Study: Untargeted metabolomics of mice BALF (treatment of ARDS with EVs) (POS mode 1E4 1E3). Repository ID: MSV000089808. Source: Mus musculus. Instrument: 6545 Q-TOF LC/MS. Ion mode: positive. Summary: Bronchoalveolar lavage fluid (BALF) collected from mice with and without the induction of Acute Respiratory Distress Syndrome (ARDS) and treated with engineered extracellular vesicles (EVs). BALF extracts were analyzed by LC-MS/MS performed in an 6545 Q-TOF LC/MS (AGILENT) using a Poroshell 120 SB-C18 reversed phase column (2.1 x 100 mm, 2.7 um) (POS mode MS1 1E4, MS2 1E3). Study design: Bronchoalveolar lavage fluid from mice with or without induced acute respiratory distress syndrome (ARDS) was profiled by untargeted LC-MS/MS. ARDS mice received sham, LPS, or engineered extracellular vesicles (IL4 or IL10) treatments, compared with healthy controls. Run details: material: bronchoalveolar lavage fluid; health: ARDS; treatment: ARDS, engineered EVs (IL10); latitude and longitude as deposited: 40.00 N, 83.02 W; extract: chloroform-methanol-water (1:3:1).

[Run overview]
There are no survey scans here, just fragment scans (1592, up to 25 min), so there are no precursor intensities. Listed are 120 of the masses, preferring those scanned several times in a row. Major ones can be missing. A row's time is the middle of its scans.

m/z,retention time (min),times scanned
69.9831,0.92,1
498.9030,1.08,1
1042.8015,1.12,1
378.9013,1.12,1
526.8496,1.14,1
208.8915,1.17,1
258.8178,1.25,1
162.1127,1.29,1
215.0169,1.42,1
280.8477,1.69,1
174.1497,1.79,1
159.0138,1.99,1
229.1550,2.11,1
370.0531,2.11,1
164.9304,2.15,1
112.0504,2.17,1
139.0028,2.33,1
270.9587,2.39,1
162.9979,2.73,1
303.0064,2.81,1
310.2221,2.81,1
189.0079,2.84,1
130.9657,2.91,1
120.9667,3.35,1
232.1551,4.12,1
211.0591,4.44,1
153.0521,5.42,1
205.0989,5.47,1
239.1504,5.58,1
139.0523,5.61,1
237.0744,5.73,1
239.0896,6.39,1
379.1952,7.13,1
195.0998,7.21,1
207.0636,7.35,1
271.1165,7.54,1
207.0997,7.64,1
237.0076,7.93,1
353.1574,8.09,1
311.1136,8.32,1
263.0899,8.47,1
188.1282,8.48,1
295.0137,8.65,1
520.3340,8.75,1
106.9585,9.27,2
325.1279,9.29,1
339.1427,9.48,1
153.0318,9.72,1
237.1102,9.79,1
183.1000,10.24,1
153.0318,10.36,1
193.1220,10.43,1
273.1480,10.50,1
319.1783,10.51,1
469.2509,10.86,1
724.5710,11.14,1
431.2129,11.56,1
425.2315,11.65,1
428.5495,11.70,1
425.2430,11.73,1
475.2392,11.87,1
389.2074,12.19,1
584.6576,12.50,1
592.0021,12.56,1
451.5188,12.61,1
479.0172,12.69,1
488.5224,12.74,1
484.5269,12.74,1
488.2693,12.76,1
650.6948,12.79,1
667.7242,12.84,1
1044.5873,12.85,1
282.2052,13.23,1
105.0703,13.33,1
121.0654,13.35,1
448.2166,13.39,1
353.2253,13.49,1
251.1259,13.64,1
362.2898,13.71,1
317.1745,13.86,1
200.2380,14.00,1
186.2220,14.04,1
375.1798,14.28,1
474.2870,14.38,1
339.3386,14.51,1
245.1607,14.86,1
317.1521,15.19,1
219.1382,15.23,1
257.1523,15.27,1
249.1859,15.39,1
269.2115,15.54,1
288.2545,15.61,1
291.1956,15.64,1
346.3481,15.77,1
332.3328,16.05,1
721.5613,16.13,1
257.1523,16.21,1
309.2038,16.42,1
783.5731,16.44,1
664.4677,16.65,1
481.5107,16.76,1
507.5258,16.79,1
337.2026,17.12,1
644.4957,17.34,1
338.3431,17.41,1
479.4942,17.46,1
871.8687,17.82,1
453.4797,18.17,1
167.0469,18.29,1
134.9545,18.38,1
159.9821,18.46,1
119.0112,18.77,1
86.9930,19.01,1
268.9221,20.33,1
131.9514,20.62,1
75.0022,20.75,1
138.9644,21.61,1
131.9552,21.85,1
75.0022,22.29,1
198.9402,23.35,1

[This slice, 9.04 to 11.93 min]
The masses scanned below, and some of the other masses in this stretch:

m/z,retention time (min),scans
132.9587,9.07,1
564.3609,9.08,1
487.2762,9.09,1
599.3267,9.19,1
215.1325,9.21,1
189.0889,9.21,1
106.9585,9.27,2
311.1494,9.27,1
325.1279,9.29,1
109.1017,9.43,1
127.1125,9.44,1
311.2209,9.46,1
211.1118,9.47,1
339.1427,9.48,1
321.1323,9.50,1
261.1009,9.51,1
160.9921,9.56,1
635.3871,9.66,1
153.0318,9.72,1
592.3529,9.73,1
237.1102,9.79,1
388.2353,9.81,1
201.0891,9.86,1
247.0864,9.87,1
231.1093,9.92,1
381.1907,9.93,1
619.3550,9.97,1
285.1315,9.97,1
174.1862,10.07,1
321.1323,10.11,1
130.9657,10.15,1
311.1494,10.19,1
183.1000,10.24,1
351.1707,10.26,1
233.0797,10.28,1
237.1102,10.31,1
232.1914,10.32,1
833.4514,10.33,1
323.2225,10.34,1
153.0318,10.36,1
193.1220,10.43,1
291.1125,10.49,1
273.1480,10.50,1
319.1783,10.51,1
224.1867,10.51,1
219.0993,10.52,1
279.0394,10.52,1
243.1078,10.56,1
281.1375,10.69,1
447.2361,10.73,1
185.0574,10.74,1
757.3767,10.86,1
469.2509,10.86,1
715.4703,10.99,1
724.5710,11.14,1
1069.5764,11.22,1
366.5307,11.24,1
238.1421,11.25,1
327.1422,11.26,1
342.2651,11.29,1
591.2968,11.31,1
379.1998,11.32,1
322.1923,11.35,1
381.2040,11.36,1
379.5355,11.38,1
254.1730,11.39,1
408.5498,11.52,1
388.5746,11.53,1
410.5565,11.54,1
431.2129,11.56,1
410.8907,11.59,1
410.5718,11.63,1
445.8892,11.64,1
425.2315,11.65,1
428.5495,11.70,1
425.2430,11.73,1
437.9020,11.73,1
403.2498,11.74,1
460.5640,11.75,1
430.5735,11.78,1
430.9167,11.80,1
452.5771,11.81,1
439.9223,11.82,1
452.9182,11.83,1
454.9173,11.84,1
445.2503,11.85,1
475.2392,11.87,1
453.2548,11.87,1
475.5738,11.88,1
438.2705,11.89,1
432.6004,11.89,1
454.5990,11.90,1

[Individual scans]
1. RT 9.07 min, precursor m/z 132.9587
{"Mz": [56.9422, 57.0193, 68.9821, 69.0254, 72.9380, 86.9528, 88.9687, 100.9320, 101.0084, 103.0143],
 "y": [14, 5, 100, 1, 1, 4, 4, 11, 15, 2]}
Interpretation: Likely inorganic or metal-containing ion. (p = 0.80)

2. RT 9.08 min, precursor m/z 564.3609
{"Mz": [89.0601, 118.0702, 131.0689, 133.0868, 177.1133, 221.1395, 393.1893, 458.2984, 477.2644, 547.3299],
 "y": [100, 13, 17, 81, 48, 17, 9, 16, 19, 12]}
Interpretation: Best ion formula, uncertain: C24H54NO13+. This ion alone may not settle the call. (p = 0.77).
Peak formulas, by exact mass:
- 458.2984: C20H44NO10+ (C4H10O3 lost)
- 221.1395: C10H21O5+
- 177.1133: C8H17O4+
- 133.0868: C6H13O3+
- 89.0601: C4H9O2+

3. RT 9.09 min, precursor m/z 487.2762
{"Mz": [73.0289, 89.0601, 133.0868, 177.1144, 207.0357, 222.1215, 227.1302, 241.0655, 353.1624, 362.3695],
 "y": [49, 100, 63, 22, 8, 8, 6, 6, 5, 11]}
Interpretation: Best ion formula, uncertain: C21H43O12+. This ion alone may not settle the call. (p = 0.73).
Peak formulas, by exact mass:
- 133.0868: C6H13O3+
- 89.0601: C4H9O2+
- 73.0289: C3H5O2+

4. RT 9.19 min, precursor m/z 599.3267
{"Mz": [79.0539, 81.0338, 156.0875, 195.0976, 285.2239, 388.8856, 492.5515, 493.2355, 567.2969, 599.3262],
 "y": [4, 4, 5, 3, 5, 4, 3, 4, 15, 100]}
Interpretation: Unknown.

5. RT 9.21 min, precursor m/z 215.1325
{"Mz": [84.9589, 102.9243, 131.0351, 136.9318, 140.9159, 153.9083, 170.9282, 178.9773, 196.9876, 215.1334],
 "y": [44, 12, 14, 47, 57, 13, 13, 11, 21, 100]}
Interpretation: No confident match or formula.

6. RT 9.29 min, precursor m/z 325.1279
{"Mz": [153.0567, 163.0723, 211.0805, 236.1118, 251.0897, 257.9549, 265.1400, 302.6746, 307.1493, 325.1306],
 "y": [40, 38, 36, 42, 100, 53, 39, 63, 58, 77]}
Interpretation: No confident match or formula.

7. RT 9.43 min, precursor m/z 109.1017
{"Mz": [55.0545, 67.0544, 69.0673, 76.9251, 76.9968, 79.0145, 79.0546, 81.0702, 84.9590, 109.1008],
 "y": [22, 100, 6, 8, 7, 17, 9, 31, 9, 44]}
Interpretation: The ion is C8H13+. (p = 0.99).
Peak formulas, by exact mass:
- 109.1008: precursor
- 81.0702: C6H9+ (C2H4 lost)
- 79.0546: C6H7+ (C2H6 lost)
- 67.0544: C5H7+ (C3H6 lost)
- 55.0545: C4H7+ (C4H6 lost)

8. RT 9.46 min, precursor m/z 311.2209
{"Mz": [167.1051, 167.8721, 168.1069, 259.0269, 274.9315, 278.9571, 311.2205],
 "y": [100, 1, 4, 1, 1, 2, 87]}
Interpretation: Best ion formula, uncertain: C16H32NaO4+. (p = 0.70).
Peak formulas, by exact mass:
- 311.2205: precursor
- 167.1051: C8H16NaO2+ (C8H16O2 lost)

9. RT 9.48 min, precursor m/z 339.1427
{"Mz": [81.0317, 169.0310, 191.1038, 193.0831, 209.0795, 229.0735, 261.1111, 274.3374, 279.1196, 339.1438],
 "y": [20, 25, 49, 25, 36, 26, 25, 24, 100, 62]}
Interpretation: Best ion formula, uncertain: C15H24NaO7+.

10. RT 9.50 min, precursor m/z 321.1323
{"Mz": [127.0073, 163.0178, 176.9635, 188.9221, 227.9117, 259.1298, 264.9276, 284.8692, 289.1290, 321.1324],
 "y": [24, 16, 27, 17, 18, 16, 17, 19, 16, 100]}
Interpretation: Best ion formula, uncertain: C15H22NaO6+. This ion alone may not settle the call.

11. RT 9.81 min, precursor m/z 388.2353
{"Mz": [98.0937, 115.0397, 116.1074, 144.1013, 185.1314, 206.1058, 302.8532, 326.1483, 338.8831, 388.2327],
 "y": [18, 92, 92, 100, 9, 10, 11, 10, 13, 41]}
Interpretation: Unknown.

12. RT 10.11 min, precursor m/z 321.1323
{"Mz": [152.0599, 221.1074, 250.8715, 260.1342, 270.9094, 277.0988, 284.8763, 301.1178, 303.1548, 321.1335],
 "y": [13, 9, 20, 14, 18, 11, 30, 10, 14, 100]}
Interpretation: No annotation.

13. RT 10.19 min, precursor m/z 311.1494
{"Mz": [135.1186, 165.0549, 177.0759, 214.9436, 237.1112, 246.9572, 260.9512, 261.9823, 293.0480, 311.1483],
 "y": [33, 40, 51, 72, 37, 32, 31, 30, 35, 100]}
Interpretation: Unassigned.

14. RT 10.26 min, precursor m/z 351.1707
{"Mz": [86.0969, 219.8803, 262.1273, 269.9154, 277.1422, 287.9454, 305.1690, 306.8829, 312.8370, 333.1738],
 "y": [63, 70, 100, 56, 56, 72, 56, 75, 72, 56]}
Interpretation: Unknown.

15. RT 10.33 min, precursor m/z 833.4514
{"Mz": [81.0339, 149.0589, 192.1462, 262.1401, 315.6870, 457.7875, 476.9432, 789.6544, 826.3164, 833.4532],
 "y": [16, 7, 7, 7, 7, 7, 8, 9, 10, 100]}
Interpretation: No annotation.

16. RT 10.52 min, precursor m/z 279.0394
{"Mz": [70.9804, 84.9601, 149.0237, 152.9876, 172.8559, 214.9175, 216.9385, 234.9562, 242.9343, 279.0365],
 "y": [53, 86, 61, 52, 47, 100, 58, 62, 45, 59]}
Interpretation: Likely inorganic or metal-containing ion. (p = 0.65)

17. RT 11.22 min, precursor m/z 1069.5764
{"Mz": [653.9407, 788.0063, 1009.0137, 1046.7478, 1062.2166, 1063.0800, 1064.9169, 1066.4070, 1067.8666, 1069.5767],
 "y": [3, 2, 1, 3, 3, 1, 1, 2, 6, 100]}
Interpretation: Best ion formula, uncertain: C46H94KO24+. This ion alone may not settle the call.

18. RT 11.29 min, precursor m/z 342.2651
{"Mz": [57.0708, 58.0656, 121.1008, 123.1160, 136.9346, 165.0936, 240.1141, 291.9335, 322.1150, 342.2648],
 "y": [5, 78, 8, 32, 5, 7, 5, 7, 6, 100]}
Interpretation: Best ion formula, uncertain: C19H36NO4+. (p = 0.83).
Peak formulas, by exact mass:
- 342.2648: precursor
- 121.1008: C9H13+
- 58.0656: C3H8N+
- 57.0708: C4H9+

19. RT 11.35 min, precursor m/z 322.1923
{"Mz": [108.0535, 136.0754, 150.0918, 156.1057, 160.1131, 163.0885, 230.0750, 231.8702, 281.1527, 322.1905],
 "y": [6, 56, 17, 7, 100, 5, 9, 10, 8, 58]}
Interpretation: Ranked ion formulas (unconfirmed): C20H24N3O+, score 0.57. Top candidate: [M+H]+ of C20H23N3O. Under C20H24N3O+: assigned product ions: 160.1131 C11H14N+, 150.0918 C9H12NO+, 136.0754 C8H10NO+.

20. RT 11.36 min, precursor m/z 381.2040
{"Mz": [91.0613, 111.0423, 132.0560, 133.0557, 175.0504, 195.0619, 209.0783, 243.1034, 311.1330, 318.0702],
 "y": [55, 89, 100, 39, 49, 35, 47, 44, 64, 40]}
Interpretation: Not annotated.

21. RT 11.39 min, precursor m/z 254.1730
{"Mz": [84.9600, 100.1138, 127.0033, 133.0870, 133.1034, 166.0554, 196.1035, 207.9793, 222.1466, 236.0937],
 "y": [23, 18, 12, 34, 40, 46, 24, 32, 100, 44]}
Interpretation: Neutral losses: CH4O to 222.1466.

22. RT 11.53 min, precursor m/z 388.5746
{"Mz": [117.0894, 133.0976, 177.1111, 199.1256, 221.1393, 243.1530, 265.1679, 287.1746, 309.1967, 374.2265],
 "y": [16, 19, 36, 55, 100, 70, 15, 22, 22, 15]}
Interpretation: No confident match or formula.

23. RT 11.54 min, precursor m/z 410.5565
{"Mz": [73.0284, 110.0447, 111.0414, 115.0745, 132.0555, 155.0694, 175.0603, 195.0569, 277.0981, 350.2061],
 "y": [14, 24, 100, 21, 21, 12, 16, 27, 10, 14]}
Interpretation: No confident match or formula.

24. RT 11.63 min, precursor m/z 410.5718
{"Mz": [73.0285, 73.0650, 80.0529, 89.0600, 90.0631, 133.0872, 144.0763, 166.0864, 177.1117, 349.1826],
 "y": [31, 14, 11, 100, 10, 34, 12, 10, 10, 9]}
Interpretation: No confident match or formula.

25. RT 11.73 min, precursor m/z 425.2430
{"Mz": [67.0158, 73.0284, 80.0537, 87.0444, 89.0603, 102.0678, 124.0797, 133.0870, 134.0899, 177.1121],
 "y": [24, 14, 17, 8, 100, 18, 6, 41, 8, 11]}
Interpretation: Unknown.

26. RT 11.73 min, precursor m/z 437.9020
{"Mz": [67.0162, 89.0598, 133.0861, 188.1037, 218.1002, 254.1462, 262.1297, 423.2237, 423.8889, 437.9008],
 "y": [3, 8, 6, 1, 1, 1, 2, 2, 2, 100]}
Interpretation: Not annotated.

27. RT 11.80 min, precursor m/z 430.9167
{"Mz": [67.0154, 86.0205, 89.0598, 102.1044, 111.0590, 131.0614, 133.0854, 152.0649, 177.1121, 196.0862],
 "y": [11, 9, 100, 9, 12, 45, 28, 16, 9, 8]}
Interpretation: Not annotated.

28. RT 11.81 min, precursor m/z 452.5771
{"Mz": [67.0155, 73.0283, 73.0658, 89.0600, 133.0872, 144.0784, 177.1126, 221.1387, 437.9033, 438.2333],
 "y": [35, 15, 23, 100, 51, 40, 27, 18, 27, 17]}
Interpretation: No annotation.

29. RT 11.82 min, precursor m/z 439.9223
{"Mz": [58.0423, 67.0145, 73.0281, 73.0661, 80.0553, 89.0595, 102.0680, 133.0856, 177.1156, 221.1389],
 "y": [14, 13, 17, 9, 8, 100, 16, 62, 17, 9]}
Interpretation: Unknown.

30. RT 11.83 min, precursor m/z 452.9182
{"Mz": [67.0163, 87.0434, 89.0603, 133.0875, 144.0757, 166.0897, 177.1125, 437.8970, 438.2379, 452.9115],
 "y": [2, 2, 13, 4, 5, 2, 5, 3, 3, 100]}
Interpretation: No annotation.

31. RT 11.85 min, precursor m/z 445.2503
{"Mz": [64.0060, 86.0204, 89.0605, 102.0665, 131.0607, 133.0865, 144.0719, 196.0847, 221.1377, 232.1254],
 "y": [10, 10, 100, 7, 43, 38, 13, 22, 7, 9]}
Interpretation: Unassigned.

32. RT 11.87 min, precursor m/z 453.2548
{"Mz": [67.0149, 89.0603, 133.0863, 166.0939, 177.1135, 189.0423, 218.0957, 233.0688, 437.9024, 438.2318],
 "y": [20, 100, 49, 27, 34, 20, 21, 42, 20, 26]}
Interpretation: Unknown.

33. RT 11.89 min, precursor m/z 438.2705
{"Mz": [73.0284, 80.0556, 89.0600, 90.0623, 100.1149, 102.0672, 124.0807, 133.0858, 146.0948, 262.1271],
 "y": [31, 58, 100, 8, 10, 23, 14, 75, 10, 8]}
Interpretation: Not annotated.

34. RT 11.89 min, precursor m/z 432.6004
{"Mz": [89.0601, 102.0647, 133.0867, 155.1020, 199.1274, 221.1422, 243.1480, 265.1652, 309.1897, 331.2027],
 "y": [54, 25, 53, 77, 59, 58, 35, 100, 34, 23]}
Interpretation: No annotation.

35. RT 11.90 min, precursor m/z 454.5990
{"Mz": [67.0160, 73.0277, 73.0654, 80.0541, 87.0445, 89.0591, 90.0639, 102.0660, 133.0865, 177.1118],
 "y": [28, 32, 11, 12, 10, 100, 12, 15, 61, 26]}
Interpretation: No annotation.

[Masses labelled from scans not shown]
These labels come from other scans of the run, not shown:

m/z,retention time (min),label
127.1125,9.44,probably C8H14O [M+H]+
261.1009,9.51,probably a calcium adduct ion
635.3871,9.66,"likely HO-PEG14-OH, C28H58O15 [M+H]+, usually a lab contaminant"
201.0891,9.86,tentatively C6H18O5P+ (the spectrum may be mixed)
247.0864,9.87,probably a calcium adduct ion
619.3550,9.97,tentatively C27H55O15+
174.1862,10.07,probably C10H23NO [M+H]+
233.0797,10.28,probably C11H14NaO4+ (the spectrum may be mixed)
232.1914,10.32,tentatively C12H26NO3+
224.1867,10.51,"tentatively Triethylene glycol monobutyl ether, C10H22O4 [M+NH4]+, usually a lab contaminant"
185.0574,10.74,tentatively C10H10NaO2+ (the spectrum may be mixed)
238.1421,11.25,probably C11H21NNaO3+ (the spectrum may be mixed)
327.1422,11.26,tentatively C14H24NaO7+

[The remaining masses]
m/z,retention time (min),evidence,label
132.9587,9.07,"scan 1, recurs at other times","probably an inorganic or metal-containing ion (perhaps background, or a peak's tail)"
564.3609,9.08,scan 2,tentatively C24H54NO13+
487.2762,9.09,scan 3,tentatively C21H43O12+
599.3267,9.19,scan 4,unknown
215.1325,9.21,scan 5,unknown
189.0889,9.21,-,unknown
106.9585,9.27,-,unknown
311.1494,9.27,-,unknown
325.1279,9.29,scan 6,unknown
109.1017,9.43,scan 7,C8H13+
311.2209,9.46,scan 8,tentatively C16H32NaO4+
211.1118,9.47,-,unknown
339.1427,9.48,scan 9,tentatively C15H24NaO7+
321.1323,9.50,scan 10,tentatively C15H22NaO6+
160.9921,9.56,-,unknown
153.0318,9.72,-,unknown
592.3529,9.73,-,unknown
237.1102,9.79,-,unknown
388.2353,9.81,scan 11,unknown
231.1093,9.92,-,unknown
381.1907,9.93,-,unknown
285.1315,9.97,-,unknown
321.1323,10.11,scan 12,unknown
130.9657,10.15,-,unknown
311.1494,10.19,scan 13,unknown
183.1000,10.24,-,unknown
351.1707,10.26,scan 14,unknown
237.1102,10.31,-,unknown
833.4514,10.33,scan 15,unknown
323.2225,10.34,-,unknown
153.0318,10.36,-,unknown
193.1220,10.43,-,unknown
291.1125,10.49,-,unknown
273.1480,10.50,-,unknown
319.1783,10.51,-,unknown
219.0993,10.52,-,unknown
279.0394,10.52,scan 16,probably an inorganic or metal-containing ion
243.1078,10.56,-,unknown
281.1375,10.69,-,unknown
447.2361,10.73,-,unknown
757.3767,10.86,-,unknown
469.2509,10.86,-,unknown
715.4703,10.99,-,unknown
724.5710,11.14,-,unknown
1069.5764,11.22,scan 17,tentatively C46H94KO24+
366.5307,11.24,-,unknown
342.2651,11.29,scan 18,tentatively C19H36NO4+
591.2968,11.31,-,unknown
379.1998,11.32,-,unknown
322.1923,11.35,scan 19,unknown
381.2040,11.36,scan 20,unknown
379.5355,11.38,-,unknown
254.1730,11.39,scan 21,unknown
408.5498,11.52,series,"likely a PEG-type polymer or detergent, in a series with steps of C2H4O"
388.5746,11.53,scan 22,unknown
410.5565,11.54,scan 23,unknown
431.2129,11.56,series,"likely a PEG-type polymer or detergent, in a series with steps of C2H4O"
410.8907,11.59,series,"likely a PEG-type polymer or detergent, in a series with steps of C2H4O"
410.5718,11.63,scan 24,unknown
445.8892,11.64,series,"likely a PEG-type polymer or detergent, in a series with steps of C2H4O"
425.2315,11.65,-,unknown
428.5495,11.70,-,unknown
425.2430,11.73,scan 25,unknown
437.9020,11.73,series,"likely a PEG-type polymer or detergent, in a series with steps of C2H4O"
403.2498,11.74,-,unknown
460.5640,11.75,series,"likely a PEG-type polymer or detergent, in a series with steps of C2H4O"
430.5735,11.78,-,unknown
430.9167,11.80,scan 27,unknown
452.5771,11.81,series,"likely a PEG-type polymer or detergent, in a series with steps of C2H4O"
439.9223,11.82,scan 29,unknown
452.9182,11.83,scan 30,unknown
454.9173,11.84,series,"likely a PEG-type polymer or detergent, in a series with steps of C2H4O"
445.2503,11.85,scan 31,unknown
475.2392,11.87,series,"likely a PEG-type polymer or detergent, in a series with steps of C2H4O"
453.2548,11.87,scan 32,unknown
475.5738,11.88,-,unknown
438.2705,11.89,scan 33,unknown
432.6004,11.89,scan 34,unknown
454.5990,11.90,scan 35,unknown